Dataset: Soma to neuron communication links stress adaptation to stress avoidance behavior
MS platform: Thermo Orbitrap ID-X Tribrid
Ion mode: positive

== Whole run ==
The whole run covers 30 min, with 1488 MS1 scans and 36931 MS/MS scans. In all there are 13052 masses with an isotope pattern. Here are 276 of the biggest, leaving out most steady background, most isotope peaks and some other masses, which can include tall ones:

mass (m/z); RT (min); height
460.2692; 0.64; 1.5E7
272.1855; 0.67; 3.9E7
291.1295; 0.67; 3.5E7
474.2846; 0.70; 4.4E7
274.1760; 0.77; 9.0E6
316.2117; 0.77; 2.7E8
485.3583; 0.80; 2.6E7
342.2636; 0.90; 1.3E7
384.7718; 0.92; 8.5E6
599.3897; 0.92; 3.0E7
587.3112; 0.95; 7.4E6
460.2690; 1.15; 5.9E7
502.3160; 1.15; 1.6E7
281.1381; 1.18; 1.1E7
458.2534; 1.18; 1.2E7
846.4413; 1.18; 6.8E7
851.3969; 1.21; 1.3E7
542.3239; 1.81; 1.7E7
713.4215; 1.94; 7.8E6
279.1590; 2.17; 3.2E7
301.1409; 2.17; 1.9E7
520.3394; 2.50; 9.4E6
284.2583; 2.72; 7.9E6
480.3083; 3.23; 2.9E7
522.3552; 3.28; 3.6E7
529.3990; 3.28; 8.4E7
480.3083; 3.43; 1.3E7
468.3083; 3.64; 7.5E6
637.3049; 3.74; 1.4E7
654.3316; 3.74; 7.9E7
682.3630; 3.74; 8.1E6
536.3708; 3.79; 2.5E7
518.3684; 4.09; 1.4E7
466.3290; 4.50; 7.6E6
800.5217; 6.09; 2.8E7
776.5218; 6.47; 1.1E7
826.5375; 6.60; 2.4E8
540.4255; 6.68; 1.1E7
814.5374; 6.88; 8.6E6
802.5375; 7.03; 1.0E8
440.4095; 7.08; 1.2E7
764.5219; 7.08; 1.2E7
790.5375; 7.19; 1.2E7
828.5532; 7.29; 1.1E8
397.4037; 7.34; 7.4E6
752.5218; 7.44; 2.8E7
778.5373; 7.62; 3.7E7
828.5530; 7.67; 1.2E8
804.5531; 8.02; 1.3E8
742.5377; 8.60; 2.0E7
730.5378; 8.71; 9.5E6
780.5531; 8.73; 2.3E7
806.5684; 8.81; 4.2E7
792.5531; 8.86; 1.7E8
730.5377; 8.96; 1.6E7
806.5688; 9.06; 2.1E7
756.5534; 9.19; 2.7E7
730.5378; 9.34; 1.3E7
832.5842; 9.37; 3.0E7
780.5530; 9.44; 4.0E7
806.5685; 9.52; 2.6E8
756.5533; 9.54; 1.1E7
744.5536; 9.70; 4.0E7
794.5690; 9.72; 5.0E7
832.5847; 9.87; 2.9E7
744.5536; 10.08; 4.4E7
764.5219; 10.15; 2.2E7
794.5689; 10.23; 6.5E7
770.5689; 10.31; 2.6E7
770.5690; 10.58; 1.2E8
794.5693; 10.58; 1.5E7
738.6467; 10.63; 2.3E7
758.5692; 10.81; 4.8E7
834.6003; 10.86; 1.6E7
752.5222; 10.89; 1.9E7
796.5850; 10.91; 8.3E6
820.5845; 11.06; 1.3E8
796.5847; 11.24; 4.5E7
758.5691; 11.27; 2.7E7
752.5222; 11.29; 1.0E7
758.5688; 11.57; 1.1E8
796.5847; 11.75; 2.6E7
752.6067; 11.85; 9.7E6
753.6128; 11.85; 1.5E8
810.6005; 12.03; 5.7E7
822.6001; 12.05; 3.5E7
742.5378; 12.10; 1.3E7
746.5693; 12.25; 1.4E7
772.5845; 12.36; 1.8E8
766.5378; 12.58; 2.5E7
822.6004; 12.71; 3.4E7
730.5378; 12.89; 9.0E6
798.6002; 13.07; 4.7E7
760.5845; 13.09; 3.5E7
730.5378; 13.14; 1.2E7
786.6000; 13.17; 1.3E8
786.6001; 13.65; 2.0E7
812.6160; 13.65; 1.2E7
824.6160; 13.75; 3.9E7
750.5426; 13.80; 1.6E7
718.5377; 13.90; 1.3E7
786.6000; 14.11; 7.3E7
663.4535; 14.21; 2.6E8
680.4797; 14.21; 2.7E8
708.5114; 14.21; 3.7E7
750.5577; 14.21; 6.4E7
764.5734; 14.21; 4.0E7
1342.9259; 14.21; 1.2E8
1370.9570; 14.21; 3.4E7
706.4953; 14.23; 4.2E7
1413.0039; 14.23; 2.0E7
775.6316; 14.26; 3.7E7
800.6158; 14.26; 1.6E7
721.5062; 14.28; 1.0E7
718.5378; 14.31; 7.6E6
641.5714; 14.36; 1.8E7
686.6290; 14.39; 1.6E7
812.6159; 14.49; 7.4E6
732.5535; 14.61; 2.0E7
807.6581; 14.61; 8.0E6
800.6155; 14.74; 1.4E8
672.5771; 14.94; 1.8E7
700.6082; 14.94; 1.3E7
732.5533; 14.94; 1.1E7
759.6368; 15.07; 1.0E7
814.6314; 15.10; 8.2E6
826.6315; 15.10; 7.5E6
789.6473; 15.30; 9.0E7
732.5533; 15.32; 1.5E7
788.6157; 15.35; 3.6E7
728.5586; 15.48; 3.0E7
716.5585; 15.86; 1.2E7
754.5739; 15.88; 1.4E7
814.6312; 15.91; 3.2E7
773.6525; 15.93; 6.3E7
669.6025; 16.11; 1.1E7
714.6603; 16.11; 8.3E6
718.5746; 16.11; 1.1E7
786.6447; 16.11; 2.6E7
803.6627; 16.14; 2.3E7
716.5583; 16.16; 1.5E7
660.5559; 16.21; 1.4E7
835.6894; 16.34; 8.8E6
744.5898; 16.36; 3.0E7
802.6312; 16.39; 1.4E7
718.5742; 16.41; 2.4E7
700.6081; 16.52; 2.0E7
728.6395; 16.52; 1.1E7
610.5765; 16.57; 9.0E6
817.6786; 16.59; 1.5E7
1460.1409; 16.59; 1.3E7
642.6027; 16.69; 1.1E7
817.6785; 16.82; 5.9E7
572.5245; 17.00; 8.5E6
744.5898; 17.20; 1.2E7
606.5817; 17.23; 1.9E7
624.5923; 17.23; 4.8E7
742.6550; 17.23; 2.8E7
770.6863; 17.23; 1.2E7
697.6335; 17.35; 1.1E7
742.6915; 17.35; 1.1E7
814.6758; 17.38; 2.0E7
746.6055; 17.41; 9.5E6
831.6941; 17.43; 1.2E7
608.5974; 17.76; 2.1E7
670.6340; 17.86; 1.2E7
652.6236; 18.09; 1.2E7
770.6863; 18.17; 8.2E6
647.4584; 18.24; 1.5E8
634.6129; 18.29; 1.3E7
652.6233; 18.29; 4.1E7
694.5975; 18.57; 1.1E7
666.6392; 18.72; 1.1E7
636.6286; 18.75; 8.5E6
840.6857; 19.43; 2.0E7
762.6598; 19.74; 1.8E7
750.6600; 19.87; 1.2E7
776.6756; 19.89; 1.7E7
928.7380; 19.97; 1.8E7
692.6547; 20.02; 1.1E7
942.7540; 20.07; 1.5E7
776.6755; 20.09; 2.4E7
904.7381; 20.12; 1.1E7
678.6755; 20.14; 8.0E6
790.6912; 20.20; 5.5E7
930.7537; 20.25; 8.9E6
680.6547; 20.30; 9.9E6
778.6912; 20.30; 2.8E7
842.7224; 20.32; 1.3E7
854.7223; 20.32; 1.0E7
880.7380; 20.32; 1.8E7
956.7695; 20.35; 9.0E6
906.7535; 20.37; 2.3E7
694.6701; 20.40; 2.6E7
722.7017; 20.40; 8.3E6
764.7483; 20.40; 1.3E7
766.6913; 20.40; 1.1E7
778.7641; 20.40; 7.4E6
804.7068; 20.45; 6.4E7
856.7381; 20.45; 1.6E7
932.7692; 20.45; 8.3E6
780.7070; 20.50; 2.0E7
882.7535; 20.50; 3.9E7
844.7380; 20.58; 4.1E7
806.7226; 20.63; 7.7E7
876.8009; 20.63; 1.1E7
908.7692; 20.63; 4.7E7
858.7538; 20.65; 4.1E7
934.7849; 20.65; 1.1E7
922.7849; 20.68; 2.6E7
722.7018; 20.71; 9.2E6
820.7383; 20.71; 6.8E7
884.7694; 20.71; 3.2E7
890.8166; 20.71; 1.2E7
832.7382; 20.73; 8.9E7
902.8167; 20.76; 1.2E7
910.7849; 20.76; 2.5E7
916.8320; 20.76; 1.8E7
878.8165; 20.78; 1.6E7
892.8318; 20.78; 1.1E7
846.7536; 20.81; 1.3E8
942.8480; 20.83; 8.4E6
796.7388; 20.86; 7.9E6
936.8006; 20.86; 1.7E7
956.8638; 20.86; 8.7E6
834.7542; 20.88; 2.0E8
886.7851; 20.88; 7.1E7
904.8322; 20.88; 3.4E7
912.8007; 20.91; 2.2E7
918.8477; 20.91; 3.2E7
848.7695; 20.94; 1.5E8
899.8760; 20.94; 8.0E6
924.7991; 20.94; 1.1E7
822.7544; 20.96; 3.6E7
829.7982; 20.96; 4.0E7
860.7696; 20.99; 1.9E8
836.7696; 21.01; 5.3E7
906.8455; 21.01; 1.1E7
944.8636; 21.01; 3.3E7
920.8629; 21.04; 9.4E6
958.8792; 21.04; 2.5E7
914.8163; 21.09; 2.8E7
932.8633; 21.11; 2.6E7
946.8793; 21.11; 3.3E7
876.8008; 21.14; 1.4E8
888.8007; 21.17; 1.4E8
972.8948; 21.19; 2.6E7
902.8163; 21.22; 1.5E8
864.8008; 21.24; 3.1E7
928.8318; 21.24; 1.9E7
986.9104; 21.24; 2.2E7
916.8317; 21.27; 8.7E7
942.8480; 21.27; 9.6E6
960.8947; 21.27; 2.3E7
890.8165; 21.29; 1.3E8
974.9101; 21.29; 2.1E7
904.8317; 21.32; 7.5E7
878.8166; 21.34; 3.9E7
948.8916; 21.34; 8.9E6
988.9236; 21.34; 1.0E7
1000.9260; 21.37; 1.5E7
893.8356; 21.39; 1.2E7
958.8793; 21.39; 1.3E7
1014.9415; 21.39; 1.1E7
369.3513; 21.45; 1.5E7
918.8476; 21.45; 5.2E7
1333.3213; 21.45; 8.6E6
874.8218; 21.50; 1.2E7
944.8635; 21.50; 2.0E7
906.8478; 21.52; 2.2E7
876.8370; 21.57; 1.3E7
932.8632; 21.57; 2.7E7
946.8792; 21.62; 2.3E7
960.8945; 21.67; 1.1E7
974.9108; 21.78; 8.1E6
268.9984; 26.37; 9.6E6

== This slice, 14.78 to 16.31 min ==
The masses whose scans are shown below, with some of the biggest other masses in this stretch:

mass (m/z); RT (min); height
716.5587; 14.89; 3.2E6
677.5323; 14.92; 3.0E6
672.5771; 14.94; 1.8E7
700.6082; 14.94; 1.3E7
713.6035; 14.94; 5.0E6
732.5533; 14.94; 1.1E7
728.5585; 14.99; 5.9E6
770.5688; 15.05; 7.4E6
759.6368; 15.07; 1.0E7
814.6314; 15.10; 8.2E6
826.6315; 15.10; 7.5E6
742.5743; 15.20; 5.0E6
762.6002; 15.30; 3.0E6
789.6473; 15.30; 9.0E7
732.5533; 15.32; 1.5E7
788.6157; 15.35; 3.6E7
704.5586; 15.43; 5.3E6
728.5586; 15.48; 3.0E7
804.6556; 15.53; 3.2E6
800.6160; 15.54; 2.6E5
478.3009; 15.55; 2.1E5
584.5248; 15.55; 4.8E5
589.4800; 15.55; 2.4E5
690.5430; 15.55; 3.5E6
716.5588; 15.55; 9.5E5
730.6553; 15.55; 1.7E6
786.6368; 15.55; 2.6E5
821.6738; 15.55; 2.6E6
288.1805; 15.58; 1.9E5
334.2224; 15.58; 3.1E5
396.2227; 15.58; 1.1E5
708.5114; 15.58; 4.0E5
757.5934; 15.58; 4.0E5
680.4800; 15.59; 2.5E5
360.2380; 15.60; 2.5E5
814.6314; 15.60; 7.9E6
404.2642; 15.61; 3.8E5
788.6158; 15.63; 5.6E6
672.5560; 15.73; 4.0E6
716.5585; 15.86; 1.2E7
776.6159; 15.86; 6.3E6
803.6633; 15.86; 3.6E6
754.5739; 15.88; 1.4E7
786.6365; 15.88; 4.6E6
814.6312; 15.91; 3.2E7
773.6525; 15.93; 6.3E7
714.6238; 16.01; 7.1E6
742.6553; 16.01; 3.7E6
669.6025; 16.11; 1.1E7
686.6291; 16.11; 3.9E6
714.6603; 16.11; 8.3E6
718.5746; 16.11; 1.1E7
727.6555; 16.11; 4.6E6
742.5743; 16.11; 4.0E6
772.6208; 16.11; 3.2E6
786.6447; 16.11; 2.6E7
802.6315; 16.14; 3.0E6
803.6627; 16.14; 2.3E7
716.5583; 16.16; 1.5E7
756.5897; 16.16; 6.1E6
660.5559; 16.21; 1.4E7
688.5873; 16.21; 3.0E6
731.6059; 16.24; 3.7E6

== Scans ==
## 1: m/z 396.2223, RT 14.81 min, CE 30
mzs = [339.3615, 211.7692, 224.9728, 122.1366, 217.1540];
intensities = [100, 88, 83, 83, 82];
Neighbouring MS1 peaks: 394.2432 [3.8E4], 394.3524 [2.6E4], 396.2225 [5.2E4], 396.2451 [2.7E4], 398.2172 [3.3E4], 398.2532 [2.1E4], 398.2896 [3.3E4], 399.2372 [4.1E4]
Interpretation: Tentative composition C17H34NO9+. This ion alone may not settle the call. Much of the strong signal is not assigned to this ion.

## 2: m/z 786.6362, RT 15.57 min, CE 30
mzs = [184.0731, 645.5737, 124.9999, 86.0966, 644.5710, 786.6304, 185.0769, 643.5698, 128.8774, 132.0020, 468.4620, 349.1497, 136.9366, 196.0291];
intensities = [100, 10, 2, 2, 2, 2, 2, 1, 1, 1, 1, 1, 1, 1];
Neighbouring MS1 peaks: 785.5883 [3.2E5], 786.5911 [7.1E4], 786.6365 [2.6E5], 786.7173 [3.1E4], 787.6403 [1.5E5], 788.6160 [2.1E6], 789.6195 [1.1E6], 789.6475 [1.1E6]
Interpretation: Tentative composition C45H89NO7P+.
Peak assignments:
  184.0731 = C5H15NO4P+
  786.6304 = precursor

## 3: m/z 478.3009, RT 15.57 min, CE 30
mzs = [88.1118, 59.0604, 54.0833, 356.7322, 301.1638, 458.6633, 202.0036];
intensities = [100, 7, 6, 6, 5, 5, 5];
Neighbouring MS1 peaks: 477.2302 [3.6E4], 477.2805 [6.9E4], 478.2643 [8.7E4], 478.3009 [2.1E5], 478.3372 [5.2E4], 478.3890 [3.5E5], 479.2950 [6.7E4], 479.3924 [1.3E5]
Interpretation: By mass alone: 88.1118 C5H14N+, 59.0604 C2H7N2+. Candidate ion formulas, none certain: C23H44NO9+ 0.42. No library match. The spectrum may be mixed.

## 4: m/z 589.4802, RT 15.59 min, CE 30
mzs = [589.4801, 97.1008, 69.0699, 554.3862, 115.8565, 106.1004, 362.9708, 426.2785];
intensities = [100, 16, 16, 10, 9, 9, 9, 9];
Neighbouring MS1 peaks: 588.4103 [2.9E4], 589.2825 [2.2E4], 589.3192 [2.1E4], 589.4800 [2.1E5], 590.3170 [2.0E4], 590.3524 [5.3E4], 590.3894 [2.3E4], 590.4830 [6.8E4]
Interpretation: The ion is C35H66NaO5+. This ion alone may not settle the call.

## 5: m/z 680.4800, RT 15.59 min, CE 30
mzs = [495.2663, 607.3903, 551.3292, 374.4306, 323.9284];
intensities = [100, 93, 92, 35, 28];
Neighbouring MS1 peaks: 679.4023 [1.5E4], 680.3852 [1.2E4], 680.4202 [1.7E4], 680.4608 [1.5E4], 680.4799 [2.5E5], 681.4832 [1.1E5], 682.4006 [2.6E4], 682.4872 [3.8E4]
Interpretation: Likely Tris(2,4-di-tert-butylphenyl)phosphate, CC(C)(C)c1ccc(OP(=O)(Oc2ccc(C(C)(C)C)cc2C(C)(C)C)Oc2ccc(C(C)(C)C)cc2C(C)(C)C)c(C(C)(C)C)c1 or a close isomer (C42H63O4P, [M+NH4]+).
Peak assignments:
  495.2663 = C30H40O4P+
  607.3903 = C38H56O4P+
Possible structures for C42H63O4P [M+NH4]+ (probability):
  Tris(2,4-di-tert-butylphenyl)phosphate, CC(C)(C)c1ccc(OP(=O)(Oc2ccc(C(C)(C)C)cc2C(C)(C)C)Oc2ccc(C(C)(C)C)cc2C(C)(C)C)c(C(C)(C)C)c1 (45%)
  none of these (55%)

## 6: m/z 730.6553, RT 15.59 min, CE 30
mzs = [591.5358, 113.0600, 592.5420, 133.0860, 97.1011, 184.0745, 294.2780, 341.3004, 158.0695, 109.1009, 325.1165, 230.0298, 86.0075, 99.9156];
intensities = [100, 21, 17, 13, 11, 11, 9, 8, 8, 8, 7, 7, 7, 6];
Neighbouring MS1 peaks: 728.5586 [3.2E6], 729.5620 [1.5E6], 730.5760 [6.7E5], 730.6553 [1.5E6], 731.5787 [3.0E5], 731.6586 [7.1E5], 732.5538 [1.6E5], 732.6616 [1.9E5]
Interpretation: By mass alone: 133.0860 C6H13O3+, 109.1009 C8H13+, 97.1011 C7H13+. Candidate ion formulas, none certain: C43H88NO7+ 0.39. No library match.

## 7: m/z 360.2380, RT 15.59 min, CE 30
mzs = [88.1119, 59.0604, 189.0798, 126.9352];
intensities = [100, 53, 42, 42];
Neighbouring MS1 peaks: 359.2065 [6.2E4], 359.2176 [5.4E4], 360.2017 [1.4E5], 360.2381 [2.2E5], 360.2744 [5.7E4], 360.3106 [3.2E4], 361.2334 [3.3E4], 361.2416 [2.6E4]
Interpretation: The ion is C18H34NO6+. This scan alone may not settle the call. The spectrum may be mixed.

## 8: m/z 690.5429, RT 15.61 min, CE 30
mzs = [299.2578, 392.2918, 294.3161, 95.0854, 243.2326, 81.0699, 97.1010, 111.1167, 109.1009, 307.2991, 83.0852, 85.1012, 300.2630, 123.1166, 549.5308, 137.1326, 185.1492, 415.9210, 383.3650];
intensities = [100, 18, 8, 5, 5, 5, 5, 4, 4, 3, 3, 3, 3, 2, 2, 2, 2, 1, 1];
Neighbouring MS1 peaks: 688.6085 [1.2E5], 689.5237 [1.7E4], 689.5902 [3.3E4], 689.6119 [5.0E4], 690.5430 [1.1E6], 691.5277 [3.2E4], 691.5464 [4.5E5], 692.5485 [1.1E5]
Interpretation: Ion C38H77NO7P+, likely [M+H]+ of C38H76NO7P; structure open.
Peak assignments:
  81.0699 = C6H9+
  95.0854 = C7H11+
  97.1010 = C7H13+
  299.2578 = C18H35O3+
  392.2918 = C20H43NO4P+

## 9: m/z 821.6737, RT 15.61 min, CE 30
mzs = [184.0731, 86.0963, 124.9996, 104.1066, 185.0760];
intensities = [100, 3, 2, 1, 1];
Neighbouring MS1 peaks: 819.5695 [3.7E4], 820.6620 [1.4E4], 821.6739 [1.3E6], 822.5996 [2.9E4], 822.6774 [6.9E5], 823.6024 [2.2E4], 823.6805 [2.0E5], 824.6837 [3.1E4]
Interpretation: The ion is C45H94N2O8P+.
Peak assignments:
  184.0731 = C5H15NO4P+

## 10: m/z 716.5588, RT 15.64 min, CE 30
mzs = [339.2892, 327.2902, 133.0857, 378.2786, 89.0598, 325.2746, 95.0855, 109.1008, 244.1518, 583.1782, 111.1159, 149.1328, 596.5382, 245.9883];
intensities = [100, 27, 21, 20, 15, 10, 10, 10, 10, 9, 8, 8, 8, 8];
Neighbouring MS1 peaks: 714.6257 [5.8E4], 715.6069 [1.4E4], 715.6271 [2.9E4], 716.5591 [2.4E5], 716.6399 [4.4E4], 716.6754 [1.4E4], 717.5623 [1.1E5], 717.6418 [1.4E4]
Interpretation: The ion is C40H79NO7P+. Class: Glycerophospholipids.
Peak assignments:
  95.0855 = C7H11+
  109.1008 = C8H13+
  111.1159 = C8H15+
  149.1328 = C11H17+
  339.2892 = C21H39O3+
  378.2786 = C26H36NO+

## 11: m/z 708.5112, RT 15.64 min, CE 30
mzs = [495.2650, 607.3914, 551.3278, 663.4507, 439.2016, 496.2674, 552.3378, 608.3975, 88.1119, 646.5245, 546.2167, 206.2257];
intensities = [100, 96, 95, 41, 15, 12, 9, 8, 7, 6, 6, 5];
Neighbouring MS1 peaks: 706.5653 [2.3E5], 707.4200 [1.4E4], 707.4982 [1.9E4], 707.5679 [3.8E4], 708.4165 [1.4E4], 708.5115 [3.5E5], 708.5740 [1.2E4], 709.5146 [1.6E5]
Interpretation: By mass alone: 88.1119 C5H14N+. Candidate ion formulas, none certain: C44H71NO4P+ 0.43. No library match.

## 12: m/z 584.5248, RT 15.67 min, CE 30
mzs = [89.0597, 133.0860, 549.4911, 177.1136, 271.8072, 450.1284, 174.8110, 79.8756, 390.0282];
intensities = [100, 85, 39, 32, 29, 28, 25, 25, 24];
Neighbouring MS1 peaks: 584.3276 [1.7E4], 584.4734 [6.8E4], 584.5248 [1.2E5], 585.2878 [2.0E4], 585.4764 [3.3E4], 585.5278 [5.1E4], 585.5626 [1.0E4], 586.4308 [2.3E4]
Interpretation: Tentative composition C35H70NO5+. Class: Glycerolipids. This scan alone may not settle the call.

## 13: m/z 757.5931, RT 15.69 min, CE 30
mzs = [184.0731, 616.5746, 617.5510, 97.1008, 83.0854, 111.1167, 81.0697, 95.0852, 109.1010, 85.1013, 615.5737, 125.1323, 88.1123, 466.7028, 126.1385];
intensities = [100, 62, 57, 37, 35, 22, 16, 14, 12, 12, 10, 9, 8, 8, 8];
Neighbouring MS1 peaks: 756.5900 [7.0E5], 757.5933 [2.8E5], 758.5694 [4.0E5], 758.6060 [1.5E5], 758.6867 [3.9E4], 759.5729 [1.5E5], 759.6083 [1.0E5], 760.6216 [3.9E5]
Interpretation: Tentative composition C43H83NO7P+. What was isolated is the M+1 isotope of that ion.

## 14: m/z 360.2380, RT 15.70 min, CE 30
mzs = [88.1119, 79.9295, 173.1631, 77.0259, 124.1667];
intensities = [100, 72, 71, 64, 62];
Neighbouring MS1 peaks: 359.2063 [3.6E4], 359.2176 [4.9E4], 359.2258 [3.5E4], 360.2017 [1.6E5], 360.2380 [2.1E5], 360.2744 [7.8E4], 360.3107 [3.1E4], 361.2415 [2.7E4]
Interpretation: Tentative composition C18H34NO6+. This ion alone may not settle the call. Much of the strong signal is not assigned to this ion. The spectrum may be mixed.

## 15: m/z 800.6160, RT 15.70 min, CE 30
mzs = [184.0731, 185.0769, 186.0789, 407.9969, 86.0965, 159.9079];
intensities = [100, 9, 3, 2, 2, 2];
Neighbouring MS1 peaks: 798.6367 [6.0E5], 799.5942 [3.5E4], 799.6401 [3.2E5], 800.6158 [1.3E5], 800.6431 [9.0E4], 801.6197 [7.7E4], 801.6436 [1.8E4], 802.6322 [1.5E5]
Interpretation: Tentative composition C45H87NO8P+.
Peak assignments:
  184.0731 = C5H15NO4P+

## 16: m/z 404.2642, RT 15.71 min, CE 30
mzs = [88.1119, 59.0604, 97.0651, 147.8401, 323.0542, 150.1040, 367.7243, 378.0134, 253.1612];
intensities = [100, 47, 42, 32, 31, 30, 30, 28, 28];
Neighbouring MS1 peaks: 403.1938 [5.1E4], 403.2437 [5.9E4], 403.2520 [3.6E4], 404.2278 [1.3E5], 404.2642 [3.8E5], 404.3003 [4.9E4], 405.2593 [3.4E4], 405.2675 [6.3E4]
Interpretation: Tentative composition C20H38NO7+. This scan alone may not settle the call. Much of the strong signal is not assigned to this ion.

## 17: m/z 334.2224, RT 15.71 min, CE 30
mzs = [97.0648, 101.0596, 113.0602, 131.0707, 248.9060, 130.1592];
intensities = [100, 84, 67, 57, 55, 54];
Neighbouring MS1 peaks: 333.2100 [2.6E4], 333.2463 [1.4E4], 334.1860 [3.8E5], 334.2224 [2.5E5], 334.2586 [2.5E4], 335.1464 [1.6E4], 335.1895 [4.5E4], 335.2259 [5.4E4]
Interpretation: The ion is C16H32NO6+.
Peak assignments:
  97.0648 = C6H9O+
  101.0596 = C5H9O2+
  113.0602 = C6H9O2+
  131.0707 = C6H11O3+

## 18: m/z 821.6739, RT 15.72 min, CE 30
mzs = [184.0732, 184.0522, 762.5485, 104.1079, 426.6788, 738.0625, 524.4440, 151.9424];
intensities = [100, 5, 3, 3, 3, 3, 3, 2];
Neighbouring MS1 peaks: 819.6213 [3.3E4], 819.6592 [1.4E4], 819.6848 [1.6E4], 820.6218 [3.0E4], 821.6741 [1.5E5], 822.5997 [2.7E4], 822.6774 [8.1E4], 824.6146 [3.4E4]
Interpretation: Likely the lipid PC 37:0 (C45H90NO8P, [M+NH4]+).
Peak assignments:
  184.0732 = C5H15NO4P+

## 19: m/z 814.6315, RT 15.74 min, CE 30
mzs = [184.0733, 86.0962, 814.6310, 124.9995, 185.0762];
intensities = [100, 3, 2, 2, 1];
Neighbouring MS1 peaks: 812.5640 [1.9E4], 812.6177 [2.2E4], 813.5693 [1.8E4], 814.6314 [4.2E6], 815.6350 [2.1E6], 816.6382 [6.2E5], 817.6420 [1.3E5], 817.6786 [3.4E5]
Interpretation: Ion C46H89NO8P+, likely [M+H]+ of C46H88NO8P; structure open. Class: Glycerophospholipids.
Peak assignments:
  184.0733 = C5H15NO4P+
  814.6310 = precursor

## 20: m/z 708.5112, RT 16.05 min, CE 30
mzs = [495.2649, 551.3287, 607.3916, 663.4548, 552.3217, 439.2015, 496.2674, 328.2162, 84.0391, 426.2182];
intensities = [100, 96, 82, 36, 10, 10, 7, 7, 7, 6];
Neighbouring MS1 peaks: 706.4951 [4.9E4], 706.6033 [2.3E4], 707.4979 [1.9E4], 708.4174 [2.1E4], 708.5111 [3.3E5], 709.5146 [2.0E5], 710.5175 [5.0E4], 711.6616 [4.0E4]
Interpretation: Candidate ion formulas, none certain: C44H71NO4P+ 0.29. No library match.

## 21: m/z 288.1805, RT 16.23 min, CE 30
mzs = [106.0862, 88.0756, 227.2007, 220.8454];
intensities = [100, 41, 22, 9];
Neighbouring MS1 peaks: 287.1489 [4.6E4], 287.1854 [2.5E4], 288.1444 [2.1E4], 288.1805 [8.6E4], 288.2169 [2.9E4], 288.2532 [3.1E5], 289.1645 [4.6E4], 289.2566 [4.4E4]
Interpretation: The ion is C14H26NO5+. This scan alone may not settle the call. The spectrum may be mixed.
Peak assignments:
  88.0756 = C4H10NO+
  106.0862 = C4H12NO2+

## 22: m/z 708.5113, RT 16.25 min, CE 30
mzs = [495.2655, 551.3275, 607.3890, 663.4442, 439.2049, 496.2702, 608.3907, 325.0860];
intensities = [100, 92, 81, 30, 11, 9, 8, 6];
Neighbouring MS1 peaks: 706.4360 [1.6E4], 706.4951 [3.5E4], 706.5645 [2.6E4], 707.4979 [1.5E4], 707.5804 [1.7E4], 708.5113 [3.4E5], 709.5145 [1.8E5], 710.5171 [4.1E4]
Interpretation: Candidate ion formulas, none certain: C44H71NO4P+ 0.30. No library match.

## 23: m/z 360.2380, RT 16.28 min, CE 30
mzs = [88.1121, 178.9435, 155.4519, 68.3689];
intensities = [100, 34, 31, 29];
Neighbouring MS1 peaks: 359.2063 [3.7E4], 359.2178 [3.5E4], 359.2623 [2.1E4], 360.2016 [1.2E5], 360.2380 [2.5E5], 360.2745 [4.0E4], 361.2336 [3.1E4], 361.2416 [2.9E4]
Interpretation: Tentative composition C18H34NO6+. This scan alone may not settle the call.
Peak assignments:
  88.1121 = C5H14N+

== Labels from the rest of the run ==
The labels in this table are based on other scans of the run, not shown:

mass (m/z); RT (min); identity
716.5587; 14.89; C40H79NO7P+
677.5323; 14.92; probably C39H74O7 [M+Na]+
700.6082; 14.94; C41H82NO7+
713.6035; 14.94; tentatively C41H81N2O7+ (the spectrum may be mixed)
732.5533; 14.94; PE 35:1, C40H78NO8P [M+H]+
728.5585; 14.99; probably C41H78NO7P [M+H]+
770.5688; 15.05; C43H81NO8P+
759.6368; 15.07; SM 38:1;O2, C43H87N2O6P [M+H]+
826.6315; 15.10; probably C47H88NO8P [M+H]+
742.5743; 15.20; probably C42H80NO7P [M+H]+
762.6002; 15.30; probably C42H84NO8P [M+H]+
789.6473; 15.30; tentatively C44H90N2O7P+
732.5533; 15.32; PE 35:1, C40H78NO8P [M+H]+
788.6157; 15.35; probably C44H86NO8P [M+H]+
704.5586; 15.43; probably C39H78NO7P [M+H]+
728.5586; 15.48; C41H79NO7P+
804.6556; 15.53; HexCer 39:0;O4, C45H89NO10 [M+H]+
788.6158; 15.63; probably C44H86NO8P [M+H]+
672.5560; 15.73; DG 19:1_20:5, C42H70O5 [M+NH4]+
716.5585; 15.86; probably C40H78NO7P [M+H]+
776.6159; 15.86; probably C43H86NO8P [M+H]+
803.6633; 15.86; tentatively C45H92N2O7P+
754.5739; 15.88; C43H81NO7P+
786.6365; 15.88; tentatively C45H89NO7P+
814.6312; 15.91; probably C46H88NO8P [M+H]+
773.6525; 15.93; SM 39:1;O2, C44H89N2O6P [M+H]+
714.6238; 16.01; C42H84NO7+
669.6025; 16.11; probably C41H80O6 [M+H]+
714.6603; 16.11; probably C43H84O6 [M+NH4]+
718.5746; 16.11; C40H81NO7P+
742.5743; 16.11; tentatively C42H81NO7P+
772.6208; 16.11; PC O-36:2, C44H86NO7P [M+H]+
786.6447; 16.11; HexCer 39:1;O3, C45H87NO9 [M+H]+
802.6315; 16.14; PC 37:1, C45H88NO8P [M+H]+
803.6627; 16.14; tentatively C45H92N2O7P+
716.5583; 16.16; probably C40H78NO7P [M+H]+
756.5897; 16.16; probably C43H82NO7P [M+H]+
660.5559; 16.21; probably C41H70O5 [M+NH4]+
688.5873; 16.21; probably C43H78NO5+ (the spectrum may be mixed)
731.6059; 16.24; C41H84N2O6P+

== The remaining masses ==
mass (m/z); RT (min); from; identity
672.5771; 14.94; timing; probably [M+NH4]+ of the molecule that gives 677.5323 (C39H74O7)
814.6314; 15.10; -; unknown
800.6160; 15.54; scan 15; tentatively C45H87NO8P+
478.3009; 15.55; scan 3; unknown
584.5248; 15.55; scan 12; tentatively C35H70NO5+
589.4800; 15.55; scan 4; probably C35H66NaO5+
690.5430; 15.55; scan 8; probably C38H76NO7P [M+H]+
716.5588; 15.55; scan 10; C40H79NO7P+
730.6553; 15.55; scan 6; unknown
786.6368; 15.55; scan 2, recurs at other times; tentatively C45H89NO7P+ (perhaps background, or a peak's tail)
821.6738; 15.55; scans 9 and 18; likely PC 37:0, C45H90NO8P [M+NH4]+
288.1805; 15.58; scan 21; probably C14H26NO5+ (the spectrum may be mixed)
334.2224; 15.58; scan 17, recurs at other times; C16H32NO6+ (perhaps background, or a peak's tail)
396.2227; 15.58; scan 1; tentatively C17H34NO9+ (the spectrum may be mixed)
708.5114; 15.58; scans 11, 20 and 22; unknown
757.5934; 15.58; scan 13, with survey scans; probably an isotope peak of 756.5886
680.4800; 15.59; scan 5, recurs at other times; likely Tris(2,4-di-tert-butylphenyl)phosphate or an isomer, C42H63O4P [M+NH4]+, usually a lab contaminant (perhaps background, or a peak's tail)
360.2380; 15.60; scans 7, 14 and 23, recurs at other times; probably C18H34NO6+ (the spectrum may be mixed) (perhaps background, or a peak's tail)
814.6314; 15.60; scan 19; probably C46H88NO8P [M+H]+
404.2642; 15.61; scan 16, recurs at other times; tentatively C20H38NO7+ (the spectrum may be mixed) (perhaps background, or a peak's tail)
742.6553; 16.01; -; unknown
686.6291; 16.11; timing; probably [M+NH4]+ of the molecule that gives 669.6025 (C41H80O6)
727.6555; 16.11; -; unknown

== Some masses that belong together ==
- At 14.92 min, 2 masses probably come from one molecule, C39H74O7: 677.5323 [M+Na]+ and 672.5771 [M+NH4]+.
- At 16.11 min, 2 masses probably come from one molecule, C41H80O6: 669.6025 [M+H]+ and 686.6291 [M+NH4]+.